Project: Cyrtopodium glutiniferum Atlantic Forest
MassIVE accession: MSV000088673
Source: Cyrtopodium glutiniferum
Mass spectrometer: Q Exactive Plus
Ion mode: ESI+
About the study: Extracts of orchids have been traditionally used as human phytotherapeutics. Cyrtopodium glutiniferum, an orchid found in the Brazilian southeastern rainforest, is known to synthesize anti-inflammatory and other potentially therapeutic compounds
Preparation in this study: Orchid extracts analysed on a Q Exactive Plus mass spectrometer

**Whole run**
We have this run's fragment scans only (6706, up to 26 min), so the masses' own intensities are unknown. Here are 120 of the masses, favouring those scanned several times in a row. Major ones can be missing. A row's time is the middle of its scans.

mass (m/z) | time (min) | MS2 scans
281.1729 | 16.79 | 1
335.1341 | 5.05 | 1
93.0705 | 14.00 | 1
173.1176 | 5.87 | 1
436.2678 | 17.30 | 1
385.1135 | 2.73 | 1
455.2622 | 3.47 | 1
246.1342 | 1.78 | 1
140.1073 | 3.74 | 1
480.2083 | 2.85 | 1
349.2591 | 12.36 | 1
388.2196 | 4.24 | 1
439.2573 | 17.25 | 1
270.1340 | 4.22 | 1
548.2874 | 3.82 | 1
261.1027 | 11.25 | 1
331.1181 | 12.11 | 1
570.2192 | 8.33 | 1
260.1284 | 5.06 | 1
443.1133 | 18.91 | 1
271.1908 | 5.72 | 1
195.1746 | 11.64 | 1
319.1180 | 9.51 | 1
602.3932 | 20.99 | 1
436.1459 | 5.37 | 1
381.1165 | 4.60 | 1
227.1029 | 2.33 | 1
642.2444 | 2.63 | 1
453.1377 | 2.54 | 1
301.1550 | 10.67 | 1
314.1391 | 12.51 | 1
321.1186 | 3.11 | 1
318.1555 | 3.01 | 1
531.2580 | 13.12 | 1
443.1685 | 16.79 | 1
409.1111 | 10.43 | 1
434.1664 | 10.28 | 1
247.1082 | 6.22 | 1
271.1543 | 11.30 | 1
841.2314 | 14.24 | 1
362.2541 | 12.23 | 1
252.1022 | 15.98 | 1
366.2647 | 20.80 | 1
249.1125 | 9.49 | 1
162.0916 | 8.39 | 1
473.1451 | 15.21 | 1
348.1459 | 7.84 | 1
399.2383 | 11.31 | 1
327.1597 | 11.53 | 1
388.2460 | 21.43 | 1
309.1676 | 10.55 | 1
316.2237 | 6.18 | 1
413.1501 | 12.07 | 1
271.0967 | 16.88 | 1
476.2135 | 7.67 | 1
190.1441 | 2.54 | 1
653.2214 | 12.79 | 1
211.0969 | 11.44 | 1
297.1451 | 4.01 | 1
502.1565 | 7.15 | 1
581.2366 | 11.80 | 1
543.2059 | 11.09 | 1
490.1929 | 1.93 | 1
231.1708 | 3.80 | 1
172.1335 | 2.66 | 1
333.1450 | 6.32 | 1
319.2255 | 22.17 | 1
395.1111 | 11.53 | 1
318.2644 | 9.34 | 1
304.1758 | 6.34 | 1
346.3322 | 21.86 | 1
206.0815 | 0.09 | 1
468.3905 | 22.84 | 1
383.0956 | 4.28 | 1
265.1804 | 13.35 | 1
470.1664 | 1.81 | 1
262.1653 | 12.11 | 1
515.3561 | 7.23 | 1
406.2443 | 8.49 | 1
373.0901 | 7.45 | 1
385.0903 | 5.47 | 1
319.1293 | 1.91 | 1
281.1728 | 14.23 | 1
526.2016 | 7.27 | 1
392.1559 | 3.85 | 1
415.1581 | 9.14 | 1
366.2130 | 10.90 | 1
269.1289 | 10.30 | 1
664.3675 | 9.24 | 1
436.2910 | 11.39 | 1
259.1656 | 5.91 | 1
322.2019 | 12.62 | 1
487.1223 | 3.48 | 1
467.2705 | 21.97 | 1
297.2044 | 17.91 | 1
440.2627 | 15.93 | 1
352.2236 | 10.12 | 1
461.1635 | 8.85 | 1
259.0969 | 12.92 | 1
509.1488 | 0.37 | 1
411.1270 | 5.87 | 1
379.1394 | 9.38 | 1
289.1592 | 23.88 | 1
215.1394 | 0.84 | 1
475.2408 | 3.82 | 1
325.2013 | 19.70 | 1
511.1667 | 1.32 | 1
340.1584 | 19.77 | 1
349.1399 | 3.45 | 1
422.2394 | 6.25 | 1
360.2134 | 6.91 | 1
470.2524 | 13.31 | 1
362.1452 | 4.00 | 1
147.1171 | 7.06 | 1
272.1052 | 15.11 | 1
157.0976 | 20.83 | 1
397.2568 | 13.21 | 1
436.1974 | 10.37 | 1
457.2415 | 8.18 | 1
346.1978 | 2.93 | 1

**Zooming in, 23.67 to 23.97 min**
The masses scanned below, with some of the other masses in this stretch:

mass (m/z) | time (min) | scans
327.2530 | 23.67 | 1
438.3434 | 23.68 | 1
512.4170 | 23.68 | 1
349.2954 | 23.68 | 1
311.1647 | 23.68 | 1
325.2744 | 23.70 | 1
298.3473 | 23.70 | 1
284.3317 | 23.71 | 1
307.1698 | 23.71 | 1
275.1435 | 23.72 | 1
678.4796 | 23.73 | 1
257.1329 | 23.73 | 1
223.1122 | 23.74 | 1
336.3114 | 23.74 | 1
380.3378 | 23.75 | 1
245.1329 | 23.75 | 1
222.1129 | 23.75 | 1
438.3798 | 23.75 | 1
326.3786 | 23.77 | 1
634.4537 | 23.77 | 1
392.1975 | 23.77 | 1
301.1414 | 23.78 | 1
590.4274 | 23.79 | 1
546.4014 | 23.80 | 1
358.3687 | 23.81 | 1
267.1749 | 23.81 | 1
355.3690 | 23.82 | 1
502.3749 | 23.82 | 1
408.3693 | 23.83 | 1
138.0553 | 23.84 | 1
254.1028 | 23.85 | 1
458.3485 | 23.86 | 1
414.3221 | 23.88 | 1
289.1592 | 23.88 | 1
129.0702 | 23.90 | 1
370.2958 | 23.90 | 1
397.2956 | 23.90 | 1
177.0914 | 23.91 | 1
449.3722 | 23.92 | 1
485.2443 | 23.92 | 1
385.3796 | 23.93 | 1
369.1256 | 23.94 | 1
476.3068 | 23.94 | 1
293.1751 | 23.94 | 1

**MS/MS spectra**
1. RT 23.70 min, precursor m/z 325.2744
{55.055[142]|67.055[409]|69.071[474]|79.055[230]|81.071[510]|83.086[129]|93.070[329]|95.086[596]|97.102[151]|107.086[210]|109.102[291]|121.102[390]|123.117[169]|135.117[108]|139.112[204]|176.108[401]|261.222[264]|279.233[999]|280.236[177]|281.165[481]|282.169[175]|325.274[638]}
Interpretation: The ion is C20H37O3+.
Annotated peaks: 55.055 C4H7+; 67.055 C5H7+; 69.071 C5H9+; 79.055 C6H7+; 81.071 C6H9+; 83.086 C6H11+; 93.070 C7H9+; 95.086 C7H11+; 97.102 C7H13+; 107.086 C8H11+; 109.102 C8H13+; 121.102 C9H13+; 123.117 C9H15+; 135.117 C10H15+; 139.112 C9H15O+; 261.222 C18H29O+; 279.233 C18H31O2+; 325.274 C20H37O3+ (precursor)

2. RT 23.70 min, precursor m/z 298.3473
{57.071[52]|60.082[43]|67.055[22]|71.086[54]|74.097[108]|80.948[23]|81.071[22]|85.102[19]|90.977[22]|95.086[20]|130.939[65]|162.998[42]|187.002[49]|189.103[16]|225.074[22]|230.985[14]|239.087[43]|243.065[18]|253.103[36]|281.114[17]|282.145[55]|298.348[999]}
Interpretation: The ion is C20H44N+.

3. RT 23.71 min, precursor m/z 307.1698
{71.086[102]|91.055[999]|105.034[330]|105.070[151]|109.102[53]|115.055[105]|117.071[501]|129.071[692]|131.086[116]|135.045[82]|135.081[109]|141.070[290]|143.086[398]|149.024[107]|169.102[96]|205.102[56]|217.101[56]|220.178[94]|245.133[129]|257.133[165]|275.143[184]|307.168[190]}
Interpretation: Ion C21H23O2+, likely [M+H]+ of C21H22O2; structure open.
Annotated peaks: 71.086 C5H11+; 91.055 C7H7+; 105.034 C7H5O+; 105.070 C8H9+; 109.102 C8H13+; 115.055 C9H7+; 117.071 C9H9+; 129.071 C10H9+; 131.086 C10H11+; 135.045 C8H7O2+; 135.081 C9H11O+; 141.070 C11H9+; 143.086 C11H11+; 169.102 C13H13+; 205.102 C16H13+; 245.133 C19H17+; 307.168 C21H23O2+ (precursor)

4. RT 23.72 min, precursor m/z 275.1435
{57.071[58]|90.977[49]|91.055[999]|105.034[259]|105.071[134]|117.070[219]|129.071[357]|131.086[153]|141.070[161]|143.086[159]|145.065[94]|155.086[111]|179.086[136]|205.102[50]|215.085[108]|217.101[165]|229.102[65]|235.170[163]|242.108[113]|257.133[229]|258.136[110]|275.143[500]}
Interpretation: The ion is C20H19O+.
Annotated peaks: 57.071 C4H9+; 91.055 C7H7+; 105.034 C7H5O+; 105.071 C8H9+; 117.070 C9H9+; 129.071 C10H9+; 131.086 C10H11+; 141.070 C11H9+; 143.086 C11H11+; 145.065 C10H9O+; 155.086 C12H11+; 179.086 C14H11+; 205.102 C16H13+; 217.101 C17H13+; 229.102 C18H13+; 257.133 C20H17+; 275.143 C20H19O+ (precursor)

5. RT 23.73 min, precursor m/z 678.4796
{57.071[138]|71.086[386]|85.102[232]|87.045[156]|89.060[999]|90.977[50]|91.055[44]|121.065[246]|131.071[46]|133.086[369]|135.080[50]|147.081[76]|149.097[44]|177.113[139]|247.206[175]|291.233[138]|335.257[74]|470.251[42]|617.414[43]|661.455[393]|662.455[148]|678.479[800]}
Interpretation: Ion C35H68NO11+, likely [M+NH4]+ of C35H64O11; structure open. Class: Phenol ethers.
Annotated peaks: 57.071 C4H9+; 71.086 C5H11+; 85.102 C6H13+; 87.045 C4H7O2+; 89.060 C4H9O2+; 91.055 C7H7+; 121.065 C8H9O+; 131.071 C6H11O3+; 133.086 C6H13O3+; 135.080 C9H11O+; 147.081 C10H11O+; 149.097 C10H13O+; 177.113 C8H17O4+; 247.206 C17H27O+; 291.233 C19H31O2+; 661.455 C35H65O11+; 678.479 C35H68NO11+ (precursor)
Possible structures for C35H64O11 [M+NH4]+ (probability): CCCCCCCCCc1ccc(OCCOCCOCCOCCOCCOCCOCCOCCOCCOCCO)cc1, p=0.29; CCCCCCC(C)(C)c1ccc(OCCOCCOCCOCCOCCOCCOCCOCCOCCOCCO)cc1, p=0.14; CC(C)C(C)CC(C)(C)c1ccc(OCCOCCOCCOCCOCCOCCOCCOCCOCCOCCO)cc1, p=0.06; CC(C)CCCCCCc1ccc(OCCOCCOCCOCCOCCOCCOCCOCCOCCOCCO)cc1, p=0.03; none of these, p=0.48

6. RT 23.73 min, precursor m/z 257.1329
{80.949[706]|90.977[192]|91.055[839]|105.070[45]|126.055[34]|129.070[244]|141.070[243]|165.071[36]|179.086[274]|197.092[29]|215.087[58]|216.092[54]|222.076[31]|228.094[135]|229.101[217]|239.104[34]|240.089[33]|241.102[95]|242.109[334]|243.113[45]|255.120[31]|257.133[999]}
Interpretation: The ion is C20H17+.
Annotated peaks: 91.055 C7H7+; 105.070 C8H9+; 129.070 C10H9+; 141.070 C11H9+; 165.071 C13H9+; 179.086 C14H11+; 215.087 C17H11+; 228.094 C18H12+•; 241.102 C19H13+; 257.133 C20H17+ (precursor)

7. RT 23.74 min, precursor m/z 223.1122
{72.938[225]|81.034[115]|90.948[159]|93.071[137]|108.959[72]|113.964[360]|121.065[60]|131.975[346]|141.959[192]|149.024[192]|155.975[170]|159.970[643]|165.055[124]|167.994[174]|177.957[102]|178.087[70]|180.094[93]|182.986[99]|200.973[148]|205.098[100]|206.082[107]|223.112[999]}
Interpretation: Unknown.

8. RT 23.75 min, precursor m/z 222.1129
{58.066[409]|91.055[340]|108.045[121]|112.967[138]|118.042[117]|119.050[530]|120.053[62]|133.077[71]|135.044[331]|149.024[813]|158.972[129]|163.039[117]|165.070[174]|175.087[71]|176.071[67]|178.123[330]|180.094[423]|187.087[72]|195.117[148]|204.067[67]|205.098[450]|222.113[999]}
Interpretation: Ion C12H16NO3+, likely [M+H]+ of C12H15NO3; structure open.
Annotated peaks: 58.066 C3H8N+; 91.055 C7H7+; 108.045 C6H6NO+; 118.042 C8H6O+•; 119.050 C8H7O+; 135.044 C8H7O2+; 149.024 C8H5O3+; 163.039 C9H7O3+; 176.071 C10H10NO2+; 178.123 C11H16NO+; 222.113 C12H16NO3+ (precursor)

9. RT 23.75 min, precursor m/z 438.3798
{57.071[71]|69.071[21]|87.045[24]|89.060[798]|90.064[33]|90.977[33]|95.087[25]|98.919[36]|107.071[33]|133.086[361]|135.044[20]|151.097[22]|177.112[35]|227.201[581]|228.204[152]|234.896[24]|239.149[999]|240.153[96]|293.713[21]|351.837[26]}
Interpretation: Ion C23H52NO6+, likely [M+NH4]+ of C23H48O6; structure open. Class: Organooxygen compounds.
Annotated peaks: 57.071 C4H9+; 227.201 C14H27O2+; 239.149 C10H23O6+
Possible structures for C23H48O6 [M+NH4]+ (probability): 2-[2-[2-[2-(2-tridecoxyethoxy)ethoxy]ethoxy]ethoxy]ethanol, CCCCCCCCCCCCCOCCOCCOCCOCCOCCO, p=0.45; none of these, p=0.55

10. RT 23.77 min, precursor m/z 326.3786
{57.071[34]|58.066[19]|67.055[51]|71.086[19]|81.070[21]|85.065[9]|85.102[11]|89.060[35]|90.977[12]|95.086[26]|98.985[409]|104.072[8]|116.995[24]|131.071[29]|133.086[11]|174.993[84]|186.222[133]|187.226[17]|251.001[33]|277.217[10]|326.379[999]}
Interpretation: The ion is C22H48N+.

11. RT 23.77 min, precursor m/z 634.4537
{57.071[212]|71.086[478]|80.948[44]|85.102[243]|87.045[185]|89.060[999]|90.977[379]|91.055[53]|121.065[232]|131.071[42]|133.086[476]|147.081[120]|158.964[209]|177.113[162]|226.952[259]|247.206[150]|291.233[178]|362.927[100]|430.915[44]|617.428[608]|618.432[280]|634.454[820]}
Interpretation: C33H60O10, [M+NH4]+: Nonoxynol-9 or an isomer (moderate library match). C(CCC)CCCCCc1ccc(OCCOCCOCCOCCOCCOCCOCCOCCOCCO)cc1.
Annotated peaks: 57.071 C4H9+; 71.086 C5H11+; 85.102 C6H13+; 87.045 C4H7O2+; 89.060 C4H9O2+; 91.055 C7H7+; 121.065 C8H9O+; 131.071 C6H11O3+; 133.086 C6H13O3+; 147.081 C10H11O+; 177.113 C8H17O4+; 291.233 C19H31O2+; 617.428 C33H61O10+; 634.454 C33H64NO10+ (precursor)

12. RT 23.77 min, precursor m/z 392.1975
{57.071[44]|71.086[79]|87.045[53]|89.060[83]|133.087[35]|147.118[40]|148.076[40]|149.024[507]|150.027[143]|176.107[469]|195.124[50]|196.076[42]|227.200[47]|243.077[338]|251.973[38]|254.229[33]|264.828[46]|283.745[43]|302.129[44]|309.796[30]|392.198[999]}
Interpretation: Ion formula probably C23H26N3O3+.
Annotated peaks: 57.071 C4H9+; 71.086 C5H11+; 87.045 C4H7O2+; 147.118 C11H15+; 148.076 C9H10NO+; 149.024 C8H5O3+; 176.107 C11H14NO+; 196.076 C13H10NO+; 243.077 C13H11N2O3+; 392.198 C23H26N3O3+ (precursor)

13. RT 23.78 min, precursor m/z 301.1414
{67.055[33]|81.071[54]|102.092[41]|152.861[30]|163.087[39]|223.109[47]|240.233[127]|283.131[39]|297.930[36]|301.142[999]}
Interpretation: The ion is C16H22NaO4+. This ion alone may not settle the call.

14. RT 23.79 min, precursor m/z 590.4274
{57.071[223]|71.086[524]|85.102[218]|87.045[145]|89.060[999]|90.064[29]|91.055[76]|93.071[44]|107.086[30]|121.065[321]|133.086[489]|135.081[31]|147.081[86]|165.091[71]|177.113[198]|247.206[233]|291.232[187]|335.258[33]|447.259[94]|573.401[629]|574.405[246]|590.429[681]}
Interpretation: Tentatively CCCCCCCCCc1ccc(OCCOCCOCCOCCOCCOCCOCCOCCO)cc1 or a related isomer (C31H56O9, [M+NH4]+). Class: Phenol ethers.
Annotated peaks: 57.071 C4H9+; 71.086 C5H11+; 85.102 C6H13+; 87.045 C4H7O2+; 91.055 C7H7+; 93.071 C7H9+; 121.065 C8H9O+; 147.081 C10H11O+; 165.091 C10H13O2+; 247.206 C17H27O+; 573.401 C31H57O9+; 590.429 C31H60NO9+ (precursor)
Possible structures for C31H56O9 [M+NH4]+ (probability): CCCCCCCCCc1ccc(OCCOCCOCCOCCOCCOCCOCCOCCO)cc1, p=0.42; CCCCCCC(C)(C)c1ccc(OCCOCCOCCOCCOCCOCCOCCOCCO)cc1, p=0.07; CCC(C)CCC(CC)c1ccc(OCCOCCOCCOCCOCCOCCOCCOCCO)cc1, p=0.03; none of these, p=0.48

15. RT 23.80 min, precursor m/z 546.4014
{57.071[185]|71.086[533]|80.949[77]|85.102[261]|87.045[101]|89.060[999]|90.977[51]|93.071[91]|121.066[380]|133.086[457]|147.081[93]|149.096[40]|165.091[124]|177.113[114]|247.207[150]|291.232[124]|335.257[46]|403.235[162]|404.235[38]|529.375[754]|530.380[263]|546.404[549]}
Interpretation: [M+NH4]+ of C29H52O8; best candidate, uncertain: CCCCCCCCCc1ccc(OCCOCCOCCOCCOCCOCCOCCO)cc1. Class: Phenol ethers.
Annotated peaks: 57.071 C4H9+; 71.086 C5H11+; 85.102 C6H13+; 87.045 C4H7O2+; 93.071 C7H9+; 121.066 C8H9O+; 147.081 C10H11O+; 149.096 C10H13O+; 165.091 C10H13O2+; 247.207 C17H27O+; 403.235 C20H35O8+; 529.375 C29H53O8+; 546.404 C29H56NO8+ (precursor)
Possible structures for C29H52O8 [M+NH4]+ (probability): CCCCCCCCCc1ccc(OCCOCCOCCOCCOCCOCCOCCO)cc1, p=0.55; CCCCCCC(C)(C)c1ccc(OCCOCCOCCOCCOCCOCCOCCO)cc1, p=0.09; CCC(C)CCC(CC)c1ccc(OCCOCCOCCOCCOCCOCCOCCO)cc1, p=0.04; none of these, p=0.32

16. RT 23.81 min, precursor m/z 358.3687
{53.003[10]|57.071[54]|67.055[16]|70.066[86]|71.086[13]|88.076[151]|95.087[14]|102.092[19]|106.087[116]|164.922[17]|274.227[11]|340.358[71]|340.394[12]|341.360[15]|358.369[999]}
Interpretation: The ion is C22H48NO2+.
Annotated peaks: 57.071 C4H9+; 67.055 C5H7+; 71.086 C5H11+; 95.087 C7H11+; 358.369 C22H48NO2+ (precursor)

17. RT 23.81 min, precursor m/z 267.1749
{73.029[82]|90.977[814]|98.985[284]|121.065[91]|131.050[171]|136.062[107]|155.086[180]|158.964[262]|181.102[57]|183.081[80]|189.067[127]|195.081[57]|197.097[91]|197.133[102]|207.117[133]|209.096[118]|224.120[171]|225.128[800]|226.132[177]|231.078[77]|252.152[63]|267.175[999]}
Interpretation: Ion formula probably C19H23O+. The call may need more than this one scan.

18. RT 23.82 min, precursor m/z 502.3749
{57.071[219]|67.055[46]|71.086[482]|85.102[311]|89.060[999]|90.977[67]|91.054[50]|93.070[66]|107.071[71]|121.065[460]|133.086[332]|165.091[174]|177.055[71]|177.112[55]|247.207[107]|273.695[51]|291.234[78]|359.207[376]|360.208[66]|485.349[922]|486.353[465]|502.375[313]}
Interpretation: Ion C27H52NO7+, likely [M+NH4]+ of C27H48O7; structure open. Class: Benzene and substituted derivatives.
Annotated peaks: 57.071 C4H9+; 67.055 C5H7+; 71.086 C5H11+; 85.102 C6H13+; 91.054 C7H7+; 93.070 C7H9+; 107.071 C4H11O3+; 121.065 C8H9O+; 165.091 C10H13O2+; 177.055 C10H9O3+; 247.207 C17H27O+; 359.207 C18H31O7+; 485.349 C27H49O7+; 502.375 C27H52NO7+ (precursor)
Possible structures for C27H48O7 [M+NH4]+ (probability): CCCCCCC(C)(C)c1ccc(OCCOCCOCCOCCOCCOCCO)cc1, p=0.21; CCCCCCCCCc1ccc(OCCOCCOCCOCCOCCOCCO)cc1, p=0.14; none of these, p=0.65

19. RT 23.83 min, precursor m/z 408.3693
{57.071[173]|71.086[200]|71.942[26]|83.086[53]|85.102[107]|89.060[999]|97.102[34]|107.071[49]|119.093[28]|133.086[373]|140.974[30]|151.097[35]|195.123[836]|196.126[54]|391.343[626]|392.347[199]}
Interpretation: Tentatively 2-[2-[2-(2-tetradecoxyethoxy)ethoxy]ethoxy]ethanol, CCCCCCCCCCCCCCOCCOCCOCCOCCO or a related isomer (C22H46O5, [M+NH4]+). Class: Organooxygen compounds.
Annotated peaks: 57.071 C4H9+; 71.086 C5H11+; 83.086 C6H11+; 85.102 C6H13+; 107.071 C4H11O3+; 195.123 C8H19O5+; 391.343 C22H47O5+

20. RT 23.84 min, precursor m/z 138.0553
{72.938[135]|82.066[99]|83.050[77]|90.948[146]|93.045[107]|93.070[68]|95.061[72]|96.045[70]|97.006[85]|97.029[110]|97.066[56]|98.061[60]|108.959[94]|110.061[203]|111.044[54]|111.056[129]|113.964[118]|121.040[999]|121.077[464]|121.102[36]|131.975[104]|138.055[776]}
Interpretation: Ion formula probably C7H8NO2+. Much of the strong signal is not assigned to this ion.

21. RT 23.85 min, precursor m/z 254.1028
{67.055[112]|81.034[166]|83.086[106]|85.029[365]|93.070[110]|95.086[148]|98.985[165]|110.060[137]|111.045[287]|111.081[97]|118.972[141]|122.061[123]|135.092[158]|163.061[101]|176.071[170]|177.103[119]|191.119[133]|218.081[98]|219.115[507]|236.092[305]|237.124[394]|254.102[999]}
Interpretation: Ion C12H16NO5+, likely [M+H]+ of C12H15NO5; structure open. A better scan would help confirm this.
Annotated peaks: 67.055 C5H7+; 81.034 C5H5O+; 83.086 C6H11+; 85.029 C4H5O2+; 93.070 C7H9+; 95.086 C7H11+; 110.060 C6H8NO+; 111.045 C6H7O2+; 111.081 C7H11O+; 122.061 C7H8NO+; 163.061 C6H11O5+; 176.071 C10H10NO2+; 218.081 C12H12NO3+; 254.102 C12H16NO5+ (precursor)

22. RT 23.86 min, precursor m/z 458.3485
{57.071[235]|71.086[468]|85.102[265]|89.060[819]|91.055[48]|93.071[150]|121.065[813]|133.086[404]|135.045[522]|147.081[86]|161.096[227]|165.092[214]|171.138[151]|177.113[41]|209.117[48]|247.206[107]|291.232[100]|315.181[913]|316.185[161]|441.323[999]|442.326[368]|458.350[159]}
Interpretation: Tentatively CCCCCCC(C)(C)c1ccc(OCCOCCOCCOCCOCCO)cc1 or a related isomer (C25H44O6, [M+NH4]+). Class: Benzene and substituted derivatives.
Annotated peaks: 57.071 C4H9+; 71.086 C5H11+; 85.102 C6H13+; 91.055 C7H7+; 93.071 C7H9+; 121.065 C8H9O+; 135.045 C8H7O2+; 147.081 C10H11O+; 161.096 C11H13O+; 165.092 C10H13O2+; 171.138 C10H19O2+; 247.206 C17H27O+; 315.181 C16H27O6+; 441.323 C25H45O6+; 458.350 C25H48NO6+ (precursor)
Possible structures for C25H44O6 [M+NH4]+ (probability): CCCCCCC(C)(C)c1ccc(OCCOCCOCCOCCOCCO)cc1, p=0.40; CCCCCCCCCc1ccc(OCCOCCOCCOCCOCCO)cc1, p=0.12; CCC(C)CCC(CC)c1ccc(OCCOCCOCCOCCOCCO)cc1, p=0.03; none of these, p=0.45

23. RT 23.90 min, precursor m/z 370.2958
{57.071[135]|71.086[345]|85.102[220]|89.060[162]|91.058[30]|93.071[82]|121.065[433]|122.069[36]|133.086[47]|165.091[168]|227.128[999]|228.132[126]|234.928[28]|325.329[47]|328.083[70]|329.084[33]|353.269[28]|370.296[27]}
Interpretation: Ion C21H40NO4+, likely [M+NH4]+ of C21H36O4; structure open. Class: Phenol ethers.
Annotated peaks: 57.071 C4H9+; 71.086 C5H11+; 85.102 C6H13+; 93.071 C7H9+; 121.065 C8H9O+; 165.091 C10H13O2+; 227.128 C12H19O4+; 370.296 C21H40NO4+ (precursor)

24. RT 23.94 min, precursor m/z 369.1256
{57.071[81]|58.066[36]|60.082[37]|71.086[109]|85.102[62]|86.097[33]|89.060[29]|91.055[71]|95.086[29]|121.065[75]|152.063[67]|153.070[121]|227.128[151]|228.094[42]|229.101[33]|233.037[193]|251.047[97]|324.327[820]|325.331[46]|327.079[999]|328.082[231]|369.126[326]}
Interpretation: Ion C21H22O4P+, likely [M+H]+ of C21H21O4P; structure open. Class: Organic phosphoric acids and derivatives.
Annotated peaks: 57.071 C4H9+; 71.086 C5H11+; 85.102 C6H13+; 91.055 C7H7+; 121.065 C8H9O+; 153.070 C12H9+; 233.037 C12H10O3P+; 251.047 C12H12O4P+; 327.079 C18H16O4P+; 369.126 C21H22O4P+ (precursor)

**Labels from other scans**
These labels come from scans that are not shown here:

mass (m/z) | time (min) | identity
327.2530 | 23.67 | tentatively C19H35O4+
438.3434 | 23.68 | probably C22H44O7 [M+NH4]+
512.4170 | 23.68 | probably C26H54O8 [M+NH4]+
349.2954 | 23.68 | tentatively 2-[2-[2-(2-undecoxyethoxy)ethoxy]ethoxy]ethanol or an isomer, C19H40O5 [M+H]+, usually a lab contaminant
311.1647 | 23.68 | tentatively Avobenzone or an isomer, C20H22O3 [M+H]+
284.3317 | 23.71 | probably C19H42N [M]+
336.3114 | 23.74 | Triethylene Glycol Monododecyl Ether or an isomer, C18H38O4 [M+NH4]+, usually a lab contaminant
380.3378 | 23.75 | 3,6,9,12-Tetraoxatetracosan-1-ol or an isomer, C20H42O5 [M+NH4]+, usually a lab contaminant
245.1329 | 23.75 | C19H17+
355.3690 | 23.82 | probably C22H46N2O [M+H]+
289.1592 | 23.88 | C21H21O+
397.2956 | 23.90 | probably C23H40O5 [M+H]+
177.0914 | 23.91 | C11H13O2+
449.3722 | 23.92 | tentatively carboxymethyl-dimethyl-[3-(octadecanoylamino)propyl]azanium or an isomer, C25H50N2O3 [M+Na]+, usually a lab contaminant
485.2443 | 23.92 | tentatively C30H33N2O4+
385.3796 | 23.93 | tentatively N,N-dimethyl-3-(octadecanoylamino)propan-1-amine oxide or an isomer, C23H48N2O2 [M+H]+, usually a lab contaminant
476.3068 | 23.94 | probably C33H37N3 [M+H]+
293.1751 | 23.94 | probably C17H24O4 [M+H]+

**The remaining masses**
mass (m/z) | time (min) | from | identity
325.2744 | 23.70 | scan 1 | C20H37O3+
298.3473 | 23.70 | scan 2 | probably C20H44N+
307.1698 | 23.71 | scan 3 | probably C21H22O2 [M+H]+
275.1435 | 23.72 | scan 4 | C20H19O+
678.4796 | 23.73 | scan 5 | probably C35H64O11 [M+NH4]+
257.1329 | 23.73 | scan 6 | C20H17+
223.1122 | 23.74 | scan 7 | no label
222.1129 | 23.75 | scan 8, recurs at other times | probably C12H15NO3 [M+H]+ (perhaps background, or a peak's tail)
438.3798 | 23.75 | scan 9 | probably C23H48O6 [M+NH4]+
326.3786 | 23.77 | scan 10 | probably C22H48N+
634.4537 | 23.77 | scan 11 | tentatively Nonoxynol-9 or an isomer, C33H60O10 [M+NH4]+, usually a lab contaminant
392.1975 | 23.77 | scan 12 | tentatively C23H26N3O3+
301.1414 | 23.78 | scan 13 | probably C16H22NaO4+
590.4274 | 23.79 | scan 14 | tentatively CCCCCCCCCc1ccc(OCCOCCOCCOCCOCCOCCOCCOCCO)cc1 or an isomer, C31H56O9 [M+NH4]+, usually a lab contaminant
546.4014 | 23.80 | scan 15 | tentatively CCCCCCCCCc1ccc(OCCOCCOCCOCCOCCOCCOCCO)cc1, C29H52O8 [M+NH4]+, usually a lab contaminant
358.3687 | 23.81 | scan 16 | C22H48NO2+
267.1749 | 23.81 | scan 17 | tentatively C19H23O+
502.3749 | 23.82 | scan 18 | probably C27H48O7 [M+NH4]+
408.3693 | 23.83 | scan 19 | tentatively 2-[2-[2-(2-tetradecoxyethoxy)ethoxy]ethoxy]ethanol or an isomer, C22H46O5 [M+NH4]+, usually a lab contaminant
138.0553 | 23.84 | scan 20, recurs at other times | tentatively C7H8NO2+ (the spectrum may be mixed) (perhaps background, or a peak's tail)
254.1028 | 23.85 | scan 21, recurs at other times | probably C12H15NO5 [M+H]+ (perhaps background, or a peak's tail)
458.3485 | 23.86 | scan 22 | tentatively CCCCCCC(C)(C)c1ccc(OCCOCCOCCOCCOCCO)cc1 or an isomer, C25H44O6 [M+NH4]+, usually a lab contaminant
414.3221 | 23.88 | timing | probably [M+NH4]+ of the molecule that gives 397.2956 (C23H40O5)
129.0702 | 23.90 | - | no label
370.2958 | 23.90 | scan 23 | probably C21H36O4 [M+NH4]+
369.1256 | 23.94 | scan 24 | probably C21H21O4P [M+H]+

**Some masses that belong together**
- At 23.90 min, 2 masses probably come from one molecule, C23H40O5: 397.2956 [M+H]+ and 414.3221 [M+NH4]+.